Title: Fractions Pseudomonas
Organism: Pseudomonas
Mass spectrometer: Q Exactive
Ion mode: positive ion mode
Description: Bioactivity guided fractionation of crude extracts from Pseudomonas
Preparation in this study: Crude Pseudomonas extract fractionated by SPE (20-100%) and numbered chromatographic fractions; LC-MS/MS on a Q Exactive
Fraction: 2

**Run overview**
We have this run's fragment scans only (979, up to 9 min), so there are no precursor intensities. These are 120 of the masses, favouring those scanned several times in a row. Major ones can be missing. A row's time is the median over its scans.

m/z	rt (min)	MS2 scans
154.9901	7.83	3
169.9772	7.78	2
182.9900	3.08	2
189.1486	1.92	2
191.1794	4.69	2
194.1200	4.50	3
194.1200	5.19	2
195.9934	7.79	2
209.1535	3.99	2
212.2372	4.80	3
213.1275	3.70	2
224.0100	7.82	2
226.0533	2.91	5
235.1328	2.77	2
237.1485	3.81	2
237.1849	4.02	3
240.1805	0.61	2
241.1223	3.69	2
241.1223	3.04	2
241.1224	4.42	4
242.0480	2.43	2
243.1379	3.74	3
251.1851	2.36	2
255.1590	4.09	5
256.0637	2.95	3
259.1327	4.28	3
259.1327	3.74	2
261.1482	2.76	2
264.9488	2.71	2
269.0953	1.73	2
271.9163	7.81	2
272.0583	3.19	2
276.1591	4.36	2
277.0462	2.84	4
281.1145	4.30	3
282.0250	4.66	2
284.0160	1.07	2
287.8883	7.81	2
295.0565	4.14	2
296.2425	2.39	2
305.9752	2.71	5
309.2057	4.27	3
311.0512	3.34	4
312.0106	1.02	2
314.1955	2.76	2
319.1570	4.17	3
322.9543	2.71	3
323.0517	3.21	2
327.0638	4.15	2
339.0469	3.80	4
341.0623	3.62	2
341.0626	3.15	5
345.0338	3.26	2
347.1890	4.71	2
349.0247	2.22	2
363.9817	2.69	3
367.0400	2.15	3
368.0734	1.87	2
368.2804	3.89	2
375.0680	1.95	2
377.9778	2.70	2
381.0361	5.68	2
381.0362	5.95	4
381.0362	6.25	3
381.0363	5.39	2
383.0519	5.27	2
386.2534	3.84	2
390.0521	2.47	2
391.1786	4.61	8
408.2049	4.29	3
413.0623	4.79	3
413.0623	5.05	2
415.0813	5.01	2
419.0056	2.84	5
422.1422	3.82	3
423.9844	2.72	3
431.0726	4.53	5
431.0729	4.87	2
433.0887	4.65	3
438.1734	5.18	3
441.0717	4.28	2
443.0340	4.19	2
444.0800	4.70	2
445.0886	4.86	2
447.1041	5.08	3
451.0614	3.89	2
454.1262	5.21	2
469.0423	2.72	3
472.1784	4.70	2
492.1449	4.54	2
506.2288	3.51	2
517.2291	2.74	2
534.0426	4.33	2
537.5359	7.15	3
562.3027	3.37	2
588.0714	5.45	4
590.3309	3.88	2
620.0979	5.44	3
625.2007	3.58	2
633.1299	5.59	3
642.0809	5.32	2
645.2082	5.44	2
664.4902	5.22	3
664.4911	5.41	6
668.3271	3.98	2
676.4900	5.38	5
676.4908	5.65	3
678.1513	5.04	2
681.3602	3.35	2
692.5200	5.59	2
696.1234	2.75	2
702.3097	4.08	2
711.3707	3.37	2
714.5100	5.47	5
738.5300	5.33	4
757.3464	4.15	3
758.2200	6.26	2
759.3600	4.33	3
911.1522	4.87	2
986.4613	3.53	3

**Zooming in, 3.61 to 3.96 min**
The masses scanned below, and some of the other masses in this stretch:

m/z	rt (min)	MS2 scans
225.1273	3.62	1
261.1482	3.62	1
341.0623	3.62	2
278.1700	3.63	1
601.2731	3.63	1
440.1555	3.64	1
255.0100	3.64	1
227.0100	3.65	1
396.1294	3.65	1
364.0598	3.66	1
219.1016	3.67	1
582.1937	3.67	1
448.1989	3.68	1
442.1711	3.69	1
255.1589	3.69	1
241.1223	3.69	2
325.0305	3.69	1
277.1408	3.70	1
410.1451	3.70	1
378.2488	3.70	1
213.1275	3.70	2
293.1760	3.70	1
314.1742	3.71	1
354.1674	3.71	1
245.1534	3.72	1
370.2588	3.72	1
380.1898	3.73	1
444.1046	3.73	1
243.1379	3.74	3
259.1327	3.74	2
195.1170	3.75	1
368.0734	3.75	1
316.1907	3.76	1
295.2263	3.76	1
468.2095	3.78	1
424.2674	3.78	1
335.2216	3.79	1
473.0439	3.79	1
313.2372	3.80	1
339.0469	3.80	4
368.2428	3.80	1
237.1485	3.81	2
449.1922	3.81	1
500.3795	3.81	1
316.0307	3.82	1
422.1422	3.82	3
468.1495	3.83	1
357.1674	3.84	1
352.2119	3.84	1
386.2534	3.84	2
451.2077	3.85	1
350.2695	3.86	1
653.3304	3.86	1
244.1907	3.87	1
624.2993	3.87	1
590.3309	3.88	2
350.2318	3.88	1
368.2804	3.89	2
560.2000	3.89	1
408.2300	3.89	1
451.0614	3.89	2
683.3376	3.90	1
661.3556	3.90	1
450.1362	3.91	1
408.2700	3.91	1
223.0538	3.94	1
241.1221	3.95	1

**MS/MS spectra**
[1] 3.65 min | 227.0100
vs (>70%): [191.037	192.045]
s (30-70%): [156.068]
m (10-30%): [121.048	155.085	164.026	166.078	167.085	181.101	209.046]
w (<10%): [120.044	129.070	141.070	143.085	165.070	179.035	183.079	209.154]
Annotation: No confident match or formula.

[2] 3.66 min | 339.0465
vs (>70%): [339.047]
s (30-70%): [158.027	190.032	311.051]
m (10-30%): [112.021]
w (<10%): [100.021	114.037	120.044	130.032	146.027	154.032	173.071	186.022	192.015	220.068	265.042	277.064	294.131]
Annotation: Likely formula C14H14N2O4S2 ([M+H]+, ion C14H15N2O4S2+). Estimated probability 0.99.
Structure candidates for C14H14N2O4S2 [M+H]+, most likely first:
- O=CN1C(C(=O)O)CSC1C1CSC(c2ccccc2O)=N1 (in silico) 0.13
- other 0.87
Peak assignments:
- 112.021 C5H6NS+
- 114.037 C5H8NS+
- 130.032 C5H8NOS+
- 146.027 C5H8NO2S+ (C9H7NO2S lost)
- 154.032 C7H8NOS+ (C7H7NO3S lost)
- 158.027 C6H8NO2S+ (C8H7NO2S lost)
- 173.071 C10H9N2O+ (C4H6O3S2 lost)
- 190.032 C10H8NOS+ (C4H7NO3S lost)
- 192.015 C6H10NO2S2+ (C8H5NO2 lost)
- 277.064 C13H13N2O3S+ (CH2OS lost)
- 311.051 C13H15N2O3S2+ (CO lost)
- 339.047 C14H15N2O4S2+ (precursor)

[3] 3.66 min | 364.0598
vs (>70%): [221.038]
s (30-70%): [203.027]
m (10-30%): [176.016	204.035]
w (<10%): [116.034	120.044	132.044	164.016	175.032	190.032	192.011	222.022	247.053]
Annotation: Likely formula C15H13N3O6S ([M+H]+, ion C15H14N3O6S+). Estimated probability 0.75.
Peak assignments:
- 116.034 C4H6NO3+
- 164.016 C8H6NOS+
- 175.032 C9H7N2S+ (C6H7NO6 lost)
- 176.016 C9H6NOS+ (C6H8N2O5 lost)
- 203.027 C10H7N2OS+ (C5H7NO5 lost)
- 204.035 C10H8N2OS+•
- 221.038 C10H9N2O2S+ (C5H5NO4 lost)
- 222.022 C10H8NO3S+ (C5H6N2O3 lost)

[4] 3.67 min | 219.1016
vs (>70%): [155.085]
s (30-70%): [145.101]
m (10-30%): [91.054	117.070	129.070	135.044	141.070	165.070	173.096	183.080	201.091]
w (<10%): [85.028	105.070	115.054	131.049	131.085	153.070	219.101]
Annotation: The ion is C13H15O3+. Estimated probability 1.00.
Peak assignments:
- 91.054 C7H7+ (C6H8O3 lost)
- 117.070 C9H9+ (C4H6O3 lost)
- 129.070 C10H9+ (C3H6O3 lost)
- 131.049 C9H7O+ (C4H8O2 lost)
- 131.085 C10H11+ (C3H4O3 lost)
- 135.044 C8H7O2+ (C5H8O lost)
- 141.070 C11H9+ (C2H6O3 lost)
- 145.101 C11H13+ (C2H2O3 lost)
- 155.085 C12H11+ (CH2O2 + H2O lost)
- 165.070 C13H9+ (3 H2O lost)
- 173.096 C12H13O+ (CH2O2 lost)
- 183.080 C13H11O+ (2 H2O lost)
- 201.091 C13H13O2+ (H2O lost)
- 219.101 C13H15O3+ (precursor)

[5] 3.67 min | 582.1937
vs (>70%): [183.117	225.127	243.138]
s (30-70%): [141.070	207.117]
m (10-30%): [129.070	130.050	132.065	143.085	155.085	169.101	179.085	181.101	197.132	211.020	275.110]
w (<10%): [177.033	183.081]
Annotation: By mass alone: 169.101 C13H13+, 155.085 C12H11+, 143.085 C11H11+, 141.070 C11H9+, 132.065 C5H10NO3+, 130.050 C5H8NO3+, 129.070 C10H9+. Ranked ion formulas (unconfirmed): C25H32N3O13+, score 0.45.

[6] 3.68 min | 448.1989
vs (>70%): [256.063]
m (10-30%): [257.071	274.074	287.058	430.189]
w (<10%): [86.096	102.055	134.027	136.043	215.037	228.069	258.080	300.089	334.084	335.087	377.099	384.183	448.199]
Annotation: Precursor loses H2O to 430.189. By mass alone: 102.055 C4H8NO2+. Ranked ion formulas (unconfirmed): C20H34NO8S+, score 0.49.

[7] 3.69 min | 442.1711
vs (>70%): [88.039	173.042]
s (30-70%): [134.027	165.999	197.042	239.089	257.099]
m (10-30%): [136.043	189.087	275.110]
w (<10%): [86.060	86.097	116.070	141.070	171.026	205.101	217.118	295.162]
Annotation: By mass alone: 141.070 C11H9+, 116.070 C5H10NO2+, 88.039 C3H6NO2+, 86.097 C5H12N+, 86.060 C4H8NO+.

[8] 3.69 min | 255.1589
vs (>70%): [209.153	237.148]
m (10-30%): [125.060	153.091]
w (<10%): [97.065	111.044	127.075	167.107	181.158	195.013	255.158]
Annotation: Likely formula C14H22O4 ([M+H]+, ion C14H23O4+). Estimated probability 0.98.
Peak assignments:
- 97.065 C6H9O+ (C8H14O3 lost)
- 111.044 C6H7O2+ (C8H16O2 lost)
- 125.060 C7H9O2+ (C7H14O2 lost)
- 153.091 C9H13O2+ (C5H10O2 lost)
- 167.107 C10H15O2+ (C4H8O2 lost)
- 181.158 C12H21O+ (C2H2O3 lost)
- 209.153 C13H21O2+ (CH2O2 lost)
- 237.148 C14H21O3+ (H2O lost)
- 255.158 C14H23O4+ (precursor)

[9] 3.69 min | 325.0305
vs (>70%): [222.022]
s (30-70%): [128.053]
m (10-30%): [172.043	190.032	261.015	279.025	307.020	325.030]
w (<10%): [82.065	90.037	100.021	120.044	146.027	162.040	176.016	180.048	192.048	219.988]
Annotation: Likely formula C13H12N2O4S2 ([M+H]+, ion C13H13N2O4S2+). Estimated probability 0.95.
Structure candidates for C13H12N2O4S2 [M+H]+, most likely first:
- O=C(NC(CS)C(=O)O)c1csc(-c2ccccc2O)n1 (in silico) 0.18
- other 0.82
Peak assignments:
- 146.027 C5H8NO2S+ (C8H5NO2S lost)
- 172.043 C7H10NO2S+ (C6H3NO2S lost)
- 176.016 C9H6NOS+ (C4H7NO3S lost)
- 190.032 C10H8NOS+ (C3H5NO3S lost)
- 219.988 C10H6NOS2+ (C3H7NO3 lost)
- 222.022 C10H8NO3S+ (C3H5NOS lost)
- 261.015 C12H9N2OS2+ (CH2O2 + H2O lost)
- 279.025 C12H11N2O2S2+ (CH2O2 lost)
- 307.020 C13H11N2O3S2+ (H2O lost)
- 325.030 C13H13N2O4S2+ (precursor)

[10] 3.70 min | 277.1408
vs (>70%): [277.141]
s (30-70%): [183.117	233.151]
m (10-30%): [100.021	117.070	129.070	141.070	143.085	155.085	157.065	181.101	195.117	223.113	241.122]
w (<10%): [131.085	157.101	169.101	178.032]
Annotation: Elutes with scan 8, and together they fit one molecule, C14H22O4, as [M+H]+ there and [M+Na]+ here. The ion is then C14H22NaO4+.
Peak assignments:
- 117.070 C9H9+
- 129.070 C10H9+
- 131.085 C10H11+
- 141.070 C11H9+
- 143.085 C11H11+
- 155.085 C12H11+
- 157.065 C11H9O+
- 157.101 C12H13+
- 169.101 C13H13+
- 181.101 C14H13+
- 183.117 C14H15+
- 233.151 C13H22NaO2+ (CO2 lost)
- 277.141 C14H22NaO4+ (precursor)

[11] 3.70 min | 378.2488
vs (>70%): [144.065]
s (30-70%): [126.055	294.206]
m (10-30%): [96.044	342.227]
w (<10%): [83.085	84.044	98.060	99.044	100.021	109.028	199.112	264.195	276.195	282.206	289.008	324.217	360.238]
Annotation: Likely formula C18H35NO7 ([M+H]+, ion C18H36NO7+). Estimated probability 0.98.
Structure candidates for C18H35NO7 [M+H]+, most likely first:
- CCCCCCCCCC(O)CC(=O)NC1C(O)OC(CO)C(O)C1O (in silico) 0.15
- CCCCCCCCCC(O)CC(=O)NC(C=O)C(O)C(O)C(O)CO 0.09
- CCCCCCCCCCC(O)C(=O)NC1C(O)OC(CO)C(O)C1O (in silico) 0.03
- other 0.73
Peak assignments:
- 84.044 C4H6NO+
- 96.044 C5H6NO+
- 98.060 C5H8NO+
- 99.044 C5H7O2+
- 109.028 C6H5O2+
- 126.055 C6H8NO2+
- 144.065 C6H10NO3+
- 199.112 C14H15O+
- 276.195 C17H26NO2+
- 294.206 C17H28NO3+
- 324.217 C18H30NO4+ (3 H2O lost)
- 342.227 C18H32NO5+ (2 H2O lost)
- 360.238 C18H34NO6+ (H2O lost)

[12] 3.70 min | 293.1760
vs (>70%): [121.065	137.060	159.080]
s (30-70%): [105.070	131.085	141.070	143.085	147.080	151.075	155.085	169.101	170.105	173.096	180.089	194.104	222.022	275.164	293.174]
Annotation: Best ion formula, uncertain: C17H25O4+. Estimated probability 0.83.
Peak assignments:
- 105.070 C8H9+ (C9H16O4 lost)
- 121.065 C8H9O+ (C9H16O3 lost)
- 131.085 C10H11+ (C7H14O4 lost)
- 137.060 C8H9O2+ (C9H16O2 lost)
- 141.070 C11H9+
- 143.085 C11H11+ (C6H14O4 lost)
- 147.080 C10H11O+ (C7H14O3 lost)
- 151.075 C9H11O2+ (C8H14O2 lost)
- 155.085 C12H11+
- 159.080 C11H11O+ (C6H14O3 lost)
- 173.096 C12H13O+ (C5H12O3 lost)
- 275.164 C17H23O3+ (H2O lost)
- 293.174 C17H25O4+ (precursor)

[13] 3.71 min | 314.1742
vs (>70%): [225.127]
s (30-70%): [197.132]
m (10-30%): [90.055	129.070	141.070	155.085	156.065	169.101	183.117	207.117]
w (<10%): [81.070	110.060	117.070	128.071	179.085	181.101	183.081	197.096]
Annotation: Best ion formula, uncertain: C19H24NO3+. Estimated probability 0.59.
Peak assignments:
- 81.070 C6H9+
- 90.055 C3H8NO2+
- 117.070 C9H9+ (C10H15NO3 lost)
- 128.071 C6H10NO2+ (C13H14O lost)
- 129.070 C10H9+ (C9H15NO3 lost)
- 141.070 C11H9+ (C8H15NO3 lost)
- 155.085 C12H11+ (C7H13NO3 lost)
- 156.065 C7H10NO3+ (C12H14 lost)
- 169.101 C13H13+ (C6H11NO3 lost)
- 179.085 C14H11+ (C5H13NO3 lost)
- 181.101 C14H13+ (C5H11NO3 lost)
- 183.081 C13H11O+ (C6H13NO2 lost)
- 183.117 C14H15+ (C5H9NO3 lost)
- 197.096 C14H13O+ (C5H11NO2 lost)
- 197.132 C15H17+ (C4H7NO3 lost)
- 207.117 C16H15+ (C3H9NO3 lost)
- 225.127 C16H17O+ (C3H7NO2 lost)

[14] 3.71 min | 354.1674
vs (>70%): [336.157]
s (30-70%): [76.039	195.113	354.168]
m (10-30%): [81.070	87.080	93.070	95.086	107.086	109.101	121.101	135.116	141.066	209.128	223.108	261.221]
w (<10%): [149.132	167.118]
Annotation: Best ion formula, uncertain: C16H24N3O6+. The call may need more than this one scan. Estimated probability 0.55.
Structure candidates for C16H23N3O6 [M+H]+, most likely first:
- Thr-Ala-Tyr, CC(NC(=O)C(N)C(C)O)C(=O)NC(Cc1ccc(O)cc1)C(=O)O 0.06
- Ala-Thr-Tyr, CC(N)C(=O)NC(C(=O)NC(Cc1ccc(O)cc1)C(=O)O)C(C)O 0.05
- other 0.89
Peak assignments:
- 76.039 C2H6NO2+
- 81.070 C6H9+
- 87.080 C5H11O+
- 93.070 C7H9+
- 95.086 C7H11+
- 107.086 C8H11+
- 109.101 C8H13+
- 121.101 C9H13+
- 135.116 C10H15+
- 141.066 C6H9N2O2+
- 149.132 C11H17+
- 167.118 C9H15N2O+ (C7H9NO5 lost)
- 195.113 C10H15N2O2+ (C6H9NO4 lost)
- 209.128 C11H17N2O2+ (C5H7NO4 lost)
- 223.108 C11H15N2O3+ (C5H9NO3 lost)
- 336.157 C16H22N3O5+ (H2O lost)
- 354.168 C16H24N3O6+ (precursor)

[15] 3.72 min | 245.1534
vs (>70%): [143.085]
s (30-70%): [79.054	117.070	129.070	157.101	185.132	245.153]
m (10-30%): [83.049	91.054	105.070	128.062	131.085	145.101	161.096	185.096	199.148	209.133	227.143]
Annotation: The ion is C16H21O2+. Estimated probability 1.00.
Peak assignments:
- 79.054 C6H7+ (C10H14O2 lost)
- 83.049 C5H7O+ (C11H14O lost)
- 91.054 C7H7+ (C9H14O2 lost)
- 105.070 C8H9+ (C8H12O2 lost)
- 117.070 C9H9+ (C7H12O2 lost)
- 128.062 C10H8+•
- 129.070 C10H9+ (C6H12O2 lost)
- 131.085 C10H11+ (C6H10O2 lost)
- 143.085 C11H11+ (C5H10O2 lost)
- 145.101 C11H13+ (C5H8O2 lost)
- 157.101 C12H13+ (C4H8O2 lost)
- 161.096 C11H13O+ (C5H8O lost)
- 185.096 C13H13O+ (C3H8O lost)
- 185.132 C14H17+ (C2H4O2 lost)
- 199.148 C15H19+ (CH2O2 lost)
- 209.133 C16H17+ (2 H2O lost)
- 227.143 C16H19O+ (H2O lost)
- 245.153 C16H21O2+ (precursor)

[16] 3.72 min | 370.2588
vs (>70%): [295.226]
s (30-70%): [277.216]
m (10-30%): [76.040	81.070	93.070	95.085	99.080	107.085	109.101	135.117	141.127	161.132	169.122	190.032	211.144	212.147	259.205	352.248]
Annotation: Likely formula C20H35NO5 ([M+H]+, ion C20H36NO5+). Estimated probability 0.97. Likely class: Carboxylic acids and derivatives.
Peak assignments:
- 76.040 C2H6NO2+
- 81.070 C6H9+
- 93.070 C7H9+
- 95.085 C7H11+
- 99.080 C6H11O+
- 107.085 C8H11+
- 109.101 C8H13+
- 135.117 C10H15+
- 141.127 C9H17O+
- 161.132 C12H17+
- 169.122 C10H17O2+
- 259.205 C18H27O+
- 277.216 C18H29O2+ (C2H7NO3 lost)
- 295.226 C18H31O3+ (C2H5NO2 lost)
- 352.248 C20H34NO4+ (H2O lost)

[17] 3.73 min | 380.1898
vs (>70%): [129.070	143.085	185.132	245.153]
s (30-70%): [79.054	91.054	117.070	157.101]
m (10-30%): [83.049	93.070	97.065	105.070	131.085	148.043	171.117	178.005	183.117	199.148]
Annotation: Best ion formula, uncertain: C20H30NO4S+. Estimated probability 0.89.
Peak assignments:
- 79.054 C6H7+
- 83.049 C5H7O+
- 91.054 C7H7+
- 93.070 C7H9+
- 97.065 C6H9O+
- 105.070 C8H9+
- 117.070 C9H9+
- 129.070 C10H9+
- 131.085 C10H11+
- 143.085 C11H11+
- 148.043 C5H10NO2S+
- 157.101 C12H13+
- 171.117 C13H15+
- 183.117 C14H15+ (C6H15NO4S lost)
- 185.132 C14H17+ (C6H13NO4S lost)
- 199.148 C15H19+ (C5H11NO4S lost)
- 245.153 C16H21O2+ (C4H9NO2S lost)

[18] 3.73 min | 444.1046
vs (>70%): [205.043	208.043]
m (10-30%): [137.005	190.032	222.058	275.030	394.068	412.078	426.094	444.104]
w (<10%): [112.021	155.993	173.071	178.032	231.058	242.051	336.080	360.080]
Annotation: Likely formula C21H21N3O4S2 ([M+H]+, ion C21H22N3O4S2+). Estimated probability 0.99.
Peak assignments:
- 137.005 C7H5OS+
- 173.071 C10H9N2O+
- 190.032 C10H8NOS+
- 205.043 C10H9N2OS+
- 208.043 C10H10NO2S+
- 222.058 C11H12NO2S+
- 231.058 C12H11N2OS+
- 275.030 C13H11N2OS2+ (C8H11NO3 lost)
- 336.080 C18H14N3O2S+ (C3H8O2S lost)
- 394.068 C20H16N3O2S2+
- 412.078 C20H18N3O3S2+ (CH4O lost)
- 426.094 C21H20N3O3S2+ (H2O lost)
- 444.104 C21H22N3O4S2+ (precursor)

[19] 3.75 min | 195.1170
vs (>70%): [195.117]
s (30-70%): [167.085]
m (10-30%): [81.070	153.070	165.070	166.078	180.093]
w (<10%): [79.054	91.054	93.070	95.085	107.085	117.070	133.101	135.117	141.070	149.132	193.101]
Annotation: The ion is C15H15+. Estimated probability 1.00.
Peak assignments:
- 79.054 C6H7+ (C9H8 lost)
- 81.070 C6H9+ (C9H6 lost)
- 91.054 C7H7+ (C8H8 lost)
- 93.070 C7H9+ (C8H6 lost)
- 95.085 C7H11+ (C8H4 lost)
- 107.085 C8H11+ (C7H4 lost)
- 117.070 C9H9+ (C6H6 lost)
- 141.070 C11H9+ (C4H6 lost)
- 153.070 C12H9+ (C3H6 lost)
- 165.070 C13H9+ (C2H6 lost)
- 166.078 C13H10+•
- 167.085 C13H11+ (C2H4 lost)
- 180.093 C14H12+•
- 195.117 C15H15+ (precursor)

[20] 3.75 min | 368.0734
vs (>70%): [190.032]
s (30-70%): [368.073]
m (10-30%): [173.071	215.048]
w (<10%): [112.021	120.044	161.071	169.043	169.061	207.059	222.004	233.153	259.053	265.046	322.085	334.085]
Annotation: Likely formula C15H17N3O4S2 ([M+H]+, ion C15H18N3O4S2+). Estimated probability 0.97. Likely class: Carboxylic acids and derivatives.
Structure candidates for C15H17N3O4S2 [M+H]+, most likely first:
- O=C(O)CNC(=O)C1CSC(C2CSC(c3ccccc3O)=N2)N1 (in silico) 0.15
- other 0.85
Peak assignments:
- 173.071 C10H9N2O+ (C5H9NO3S2 lost)
- 190.032 C10H8NOS+ (C5H10N2O3S lost)
- 207.059 C10H11N2OS+ (C5H7NO3S lost)
- 215.048 C8H11N2O3S+ (C7H7NOS lost)
- 222.004 C10H8NOS2+ (C5H10N2O3 lost)
- 265.046 C12H13N2OS2+ (C3H5NO3 lost)
- 368.073 C15H18N3O4S2+ (precursor)

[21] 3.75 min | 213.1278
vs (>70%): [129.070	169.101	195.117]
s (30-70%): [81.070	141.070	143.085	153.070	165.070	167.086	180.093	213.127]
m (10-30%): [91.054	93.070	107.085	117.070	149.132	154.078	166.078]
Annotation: The ion is C15H17O+. Estimated probability 1.00.
Peak assignments:
- 81.070 C6H9+ (C9H8O lost)
- 91.054 C7H7+ (C8H10O lost)
- 93.070 C7H9+ (C8H8O lost)
- 107.085 C8H11+ (C7H6O lost)
- 117.070 C9H9+ (C6H8O lost)
- 129.070 C10H9+ (C5H8O lost)
- 141.070 C11H9+ (C4H8O lost)
- 143.085 C11H11+ (C4H6O lost)
- 153.070 C12H9+ (C3H8O lost)
- 154.078 C12H10+•
- 165.070 C13H9+
- 166.078 C13H10+•
- 167.086 C13H11+ (C2H6O lost)
- 169.101 C13H13+ (C2H4O lost)
- 180.093 C14H12+•
- 195.117 C15H15+ (H2O lost)
- 213.127 C15H17O+ (precursor)

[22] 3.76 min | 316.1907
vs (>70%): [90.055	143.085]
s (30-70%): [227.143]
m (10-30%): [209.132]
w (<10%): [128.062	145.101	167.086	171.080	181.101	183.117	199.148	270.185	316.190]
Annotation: The ion is C19H26NO3+. Estimated probability 0.97. Likely class: Carboxylic acids and derivatives.
Peak assignments:
- 90.055 C3H8NO2+
- 143.085 C11H11+ (C8H15NO3 lost)
- 171.080 C12H11O+ (C7H15NO2 lost)
- 199.148 C15H19+ (C4H7NO3 lost)
- 209.132 C16H17+ (C3H9NO3 lost)
- 227.143 C16H19O+ (C3H7NO2 lost)
- 316.190 C19H26NO3+ (precursor)

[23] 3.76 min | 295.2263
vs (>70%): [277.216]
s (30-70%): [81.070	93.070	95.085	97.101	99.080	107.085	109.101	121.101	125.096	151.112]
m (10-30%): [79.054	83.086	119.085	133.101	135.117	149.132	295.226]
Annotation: The ion is C18H31O3+. Estimated probability 1.00.
Peak assignments:
- 79.054 C6H7+
- 81.070 C6H9+
- 83.086 C6H11+
- 93.070 C7H9+
- 95.085 C7H11+
- 97.101 C7H13+ (C11H18O3 lost)
- 99.080 C6H11O+ (C12H20O2 lost)
- 107.085 C8H11+ (C10H20O3 lost)
- 109.101 C8H13+ (C10H18O3 lost)
- 119.085 C9H11+ (C9H20O3 lost)
- 121.101 C9H13+ (C9H18O3 lost)
- 125.096 C8H13O+ (C10H18O2 lost)
- 133.101 C10H13+ (C8H18O3 lost)
- 135.117 C10H15+ (C8H16O3 lost)
- 149.132 C11H17+ (C7H14O3 lost)
- 151.112 C10H15O+ (C8H16O2 lost)
- 277.216 C18H29O2+ (H2O lost)
- 295.226 C18H31O3+ (precursor)

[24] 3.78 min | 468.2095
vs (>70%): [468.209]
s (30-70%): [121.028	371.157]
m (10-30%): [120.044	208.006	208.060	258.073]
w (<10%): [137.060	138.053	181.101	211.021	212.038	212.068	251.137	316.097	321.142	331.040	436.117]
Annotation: Best ion formula, uncertain: C23H31N3NaO6+. Another ion of the same compound would help confirm this. Estimated probability 0.62.
Peak assignments:
- 120.044 C7H6NO+
- 121.028 C7H5O2+
- 137.060 C8H9O2+
- 138.053 C5H9NNaO2+
- 181.101 C14H13+
- 208.060 C10H10NO4+
- 211.021 C7H8NaO6+
- 212.068 C11H11NNaO2+
- 251.137 C11H20N2NaO3+
- 316.097 C20H14NO3+
- 321.142 C14H22N2NaO5+ (C9H9NO lost)
- 371.157 C18H24N2NaO5+ (C5H7NO lost)
- 468.209 C23H31N3NaO6+ (precursor)

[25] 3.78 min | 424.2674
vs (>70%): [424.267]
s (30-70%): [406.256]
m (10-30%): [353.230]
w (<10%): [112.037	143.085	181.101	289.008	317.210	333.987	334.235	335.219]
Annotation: Likely formula C21H39NO6 ([M+Na]+, ion C21H39NNaO6+). Estimated probability 0.95.
Peak assignments:
- 143.085 C11H11+
- 334.235 C18H33NNaO3+ (C3H6O3 lost)
- 335.219 C18H32NaO4+ (C3H7NO2 lost)
- 353.230 C18H34NaO5+ (C3H5NO lost)
- 406.256 C21H37NNaO5+ (H2O lost)
- 424.267 C21H39NNaO6+ (precursor)

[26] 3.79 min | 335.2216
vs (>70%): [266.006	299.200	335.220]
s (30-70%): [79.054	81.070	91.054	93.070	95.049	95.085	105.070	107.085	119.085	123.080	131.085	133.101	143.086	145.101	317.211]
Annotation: The ion is C20H31O4+. Estimated probability 1.00.
Peak assignments:
- 79.054 C6H7+
- 81.070 C6H9+
- 91.054 C7H7+
- 93.070 C7H9+
- 95.049 C6H7O+
- 95.085 C7H11+
- 105.070 C8H9+
- 107.085 C8H11+
- 119.085 C9H11+
- 123.080 C8H11O+
- 131.085 C10H11+
- 133.101 C10H13+
- 143.086 C11H11+ (C9H20O4 lost)
- 145.101 C11H13+ (C9H18O4 lost)
- 299.200 C20H27O2+ (2 H2O lost)
- 317.211 C20H29O3+ (H2O lost)
- 335.220 C20H31O4+ (precursor)

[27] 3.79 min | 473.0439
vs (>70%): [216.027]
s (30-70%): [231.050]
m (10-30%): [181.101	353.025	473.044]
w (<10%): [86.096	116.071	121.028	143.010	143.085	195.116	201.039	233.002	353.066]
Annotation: Ranked ion formulas (unconfirmed): C19H18N2NaO7S2+, score 0.11.

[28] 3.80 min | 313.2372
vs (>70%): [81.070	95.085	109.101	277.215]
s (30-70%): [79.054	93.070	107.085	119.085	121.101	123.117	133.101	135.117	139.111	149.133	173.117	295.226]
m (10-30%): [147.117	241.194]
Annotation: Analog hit: FA 18:2;O3 | [M+H-H2O]+ | delta +2.0157 | +H2. Ion formula C18H33O4+. Probably two more hydrogens (a reduced form); the site is not known. The scaffold is a hypothesis.
Peak assignments:
- 79.054 C6H7+
- 81.070 C6H9+
- 93.070 C7H9+
- 95.085 C7H11+
- 107.085 C8H11+
- 109.101 C8H13+
- 119.085 C9H11+
- 121.101 C9H13+ (C9H20O4 lost)
- 123.117 C9H15+ (C9H18O4 lost)
- 133.101 C10H13+
- 135.117 C10H15+ (C8H18O4 lost)
- 139.111 C9H15O+ (C9H18O3 lost)
- 147.117 C11H15+
- 149.133 C11H17+ (C7H16O4 lost)
- 241.194 C18H25+
- 277.215 C18H29O2+ (2 H2O lost)
- 295.226 C18H31O3+ (H2O lost)

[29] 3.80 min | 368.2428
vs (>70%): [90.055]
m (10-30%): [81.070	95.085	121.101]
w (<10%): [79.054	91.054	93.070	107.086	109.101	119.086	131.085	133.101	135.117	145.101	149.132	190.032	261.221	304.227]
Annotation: The ion is C20H34NO5+. Estimated probability 1.00.
Peak assignments:
- 79.054 C6H7+
- 81.070 C6H9+
- 90.055 C3H8NO2+
- 91.054 C7H7+
- 93.070 C7H9+
- 95.085 C7H11+
- 107.086 C8H11+
- 109.101 C8H13+
- 119.086 C9H11+
- 121.101 C9H13+
- 131.085 C10H11+
- 133.101 C10H13+
- 135.117 C10H15+
- 145.101 C11H13+
- 149.132 C11H17+
- 261.221 C18H29O+ (C2H5NO4 lost)
- 304.227 C19H30NO2+ (CH2O2 + H2O lost)

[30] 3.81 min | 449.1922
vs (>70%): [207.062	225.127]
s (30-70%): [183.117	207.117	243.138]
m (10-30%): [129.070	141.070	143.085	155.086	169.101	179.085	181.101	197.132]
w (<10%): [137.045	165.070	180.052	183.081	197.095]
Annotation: By mass alone: 169.101 C13H13+, 155.086 C12H11+, 143.085 C11H11+, 141.070 C11H9+, 129.070 C10H9+. Ranked ion formulas (unconfirmed): C23H33N2O3S2+, score 0.08.

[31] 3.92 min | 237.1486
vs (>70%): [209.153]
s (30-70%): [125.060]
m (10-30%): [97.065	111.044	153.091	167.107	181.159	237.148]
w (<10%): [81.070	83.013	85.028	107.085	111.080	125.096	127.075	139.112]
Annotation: The ion is C14H21O3+. Estimated probability 1.00.
Peak assignments:
- 97.065 C6H9O+ (C8H12O2 lost)
- 111.044 C6H7O2+ (C8H14O lost)
- 125.060 C7H9O2+ (C7H12O lost)
- 127.075 C7H11O2+ (C7H10O lost)
- 153.091 C9H13O2+ (C5H8O lost)
- 167.107 C10H15O2+ (C4H6O lost)
- 181.159 C12H21O+ (C2O2 lost)
- 209.153 C13H21O2+ (CO lost)
- 237.148 C14H21O3+ (precursor)

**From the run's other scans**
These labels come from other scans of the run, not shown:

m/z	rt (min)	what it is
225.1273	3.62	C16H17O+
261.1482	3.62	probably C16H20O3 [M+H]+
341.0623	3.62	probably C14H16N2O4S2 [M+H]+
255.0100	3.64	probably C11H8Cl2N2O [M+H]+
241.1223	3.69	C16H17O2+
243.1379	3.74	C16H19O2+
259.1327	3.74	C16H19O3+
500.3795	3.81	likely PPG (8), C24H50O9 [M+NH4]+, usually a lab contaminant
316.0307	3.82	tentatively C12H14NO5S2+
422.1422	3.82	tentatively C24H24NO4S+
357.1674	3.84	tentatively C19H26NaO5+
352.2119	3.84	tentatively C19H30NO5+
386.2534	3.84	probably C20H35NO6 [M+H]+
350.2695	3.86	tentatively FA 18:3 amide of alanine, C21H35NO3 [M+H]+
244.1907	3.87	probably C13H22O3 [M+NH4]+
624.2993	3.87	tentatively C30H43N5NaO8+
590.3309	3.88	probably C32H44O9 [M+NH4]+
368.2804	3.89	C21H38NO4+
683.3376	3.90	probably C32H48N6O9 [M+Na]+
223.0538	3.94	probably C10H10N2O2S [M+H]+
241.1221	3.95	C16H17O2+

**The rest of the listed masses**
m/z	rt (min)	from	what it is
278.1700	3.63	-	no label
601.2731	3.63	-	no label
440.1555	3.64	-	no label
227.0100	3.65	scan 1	no label
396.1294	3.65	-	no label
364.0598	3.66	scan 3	probably C15H13N3O6S [M+H]+
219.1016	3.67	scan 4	C13H15O3+
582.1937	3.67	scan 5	no label
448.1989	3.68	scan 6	no label
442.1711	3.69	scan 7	no label
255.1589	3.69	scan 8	probably C14H22O4 [M+H]+
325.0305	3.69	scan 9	probably C13H12N2O4S2 [M+H]+
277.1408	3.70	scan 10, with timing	probably [M+Na]+ of the molecule that gives 255.1589 (C14H22O4)
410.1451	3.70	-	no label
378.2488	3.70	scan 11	probably C18H35NO7 [M+H]+
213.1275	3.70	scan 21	C15H17O+
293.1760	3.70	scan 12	tentatively C17H25O4+
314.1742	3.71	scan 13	tentatively C19H24NO3+
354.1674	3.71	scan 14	tentatively C16H24N3O6+
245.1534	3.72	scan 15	C16H21O2+
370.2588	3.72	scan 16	probably C20H35NO5 [M+H]+
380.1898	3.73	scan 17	tentatively C20H30NO4S+
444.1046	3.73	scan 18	probably C21H21N3O4S2 [M+H]+
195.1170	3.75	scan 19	C15H15+
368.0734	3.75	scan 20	probably C15H17N3O4S2 [M+H]+
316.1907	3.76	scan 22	C19H26NO3+
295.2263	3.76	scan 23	C18H31O3+
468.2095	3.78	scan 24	tentatively C23H31N3NaO6+
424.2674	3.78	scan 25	probably C21H39NO6 [M+Na]+
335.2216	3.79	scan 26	C20H31O4+
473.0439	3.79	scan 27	no label
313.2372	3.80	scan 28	C18H33O4+
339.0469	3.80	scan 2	probably C14H14N2O4S2 [M+H]+
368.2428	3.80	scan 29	C20H34NO5+
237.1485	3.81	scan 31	C14H21O3+
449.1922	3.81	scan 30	no label
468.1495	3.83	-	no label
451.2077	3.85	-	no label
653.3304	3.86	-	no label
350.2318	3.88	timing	probably [M+H-2H2O]+ of the molecule that gives 386.2534 (C20H35NO6)
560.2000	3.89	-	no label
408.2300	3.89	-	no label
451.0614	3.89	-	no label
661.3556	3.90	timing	probably [M+H]+ of the molecule that gives 683.3376 (C32H48N6O9)
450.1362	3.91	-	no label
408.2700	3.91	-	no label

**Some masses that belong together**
- At 3.69 min, 2 masses probably come from one molecule, C14H22O4: 255.1589 [M+H]+ and 277.1408 [M+Na]+.
- At 3.84 min, 2 masses probably come from one molecule, C20H35NO6: 386.2534 [M+H]+ and 350.2318 [M+H-2H2O]+.
- At 3.90 min, 2 masses probably come from one molecule, C32H48N6O9: 683.3376 [M+Na]+ and 661.3556 [M+H]+.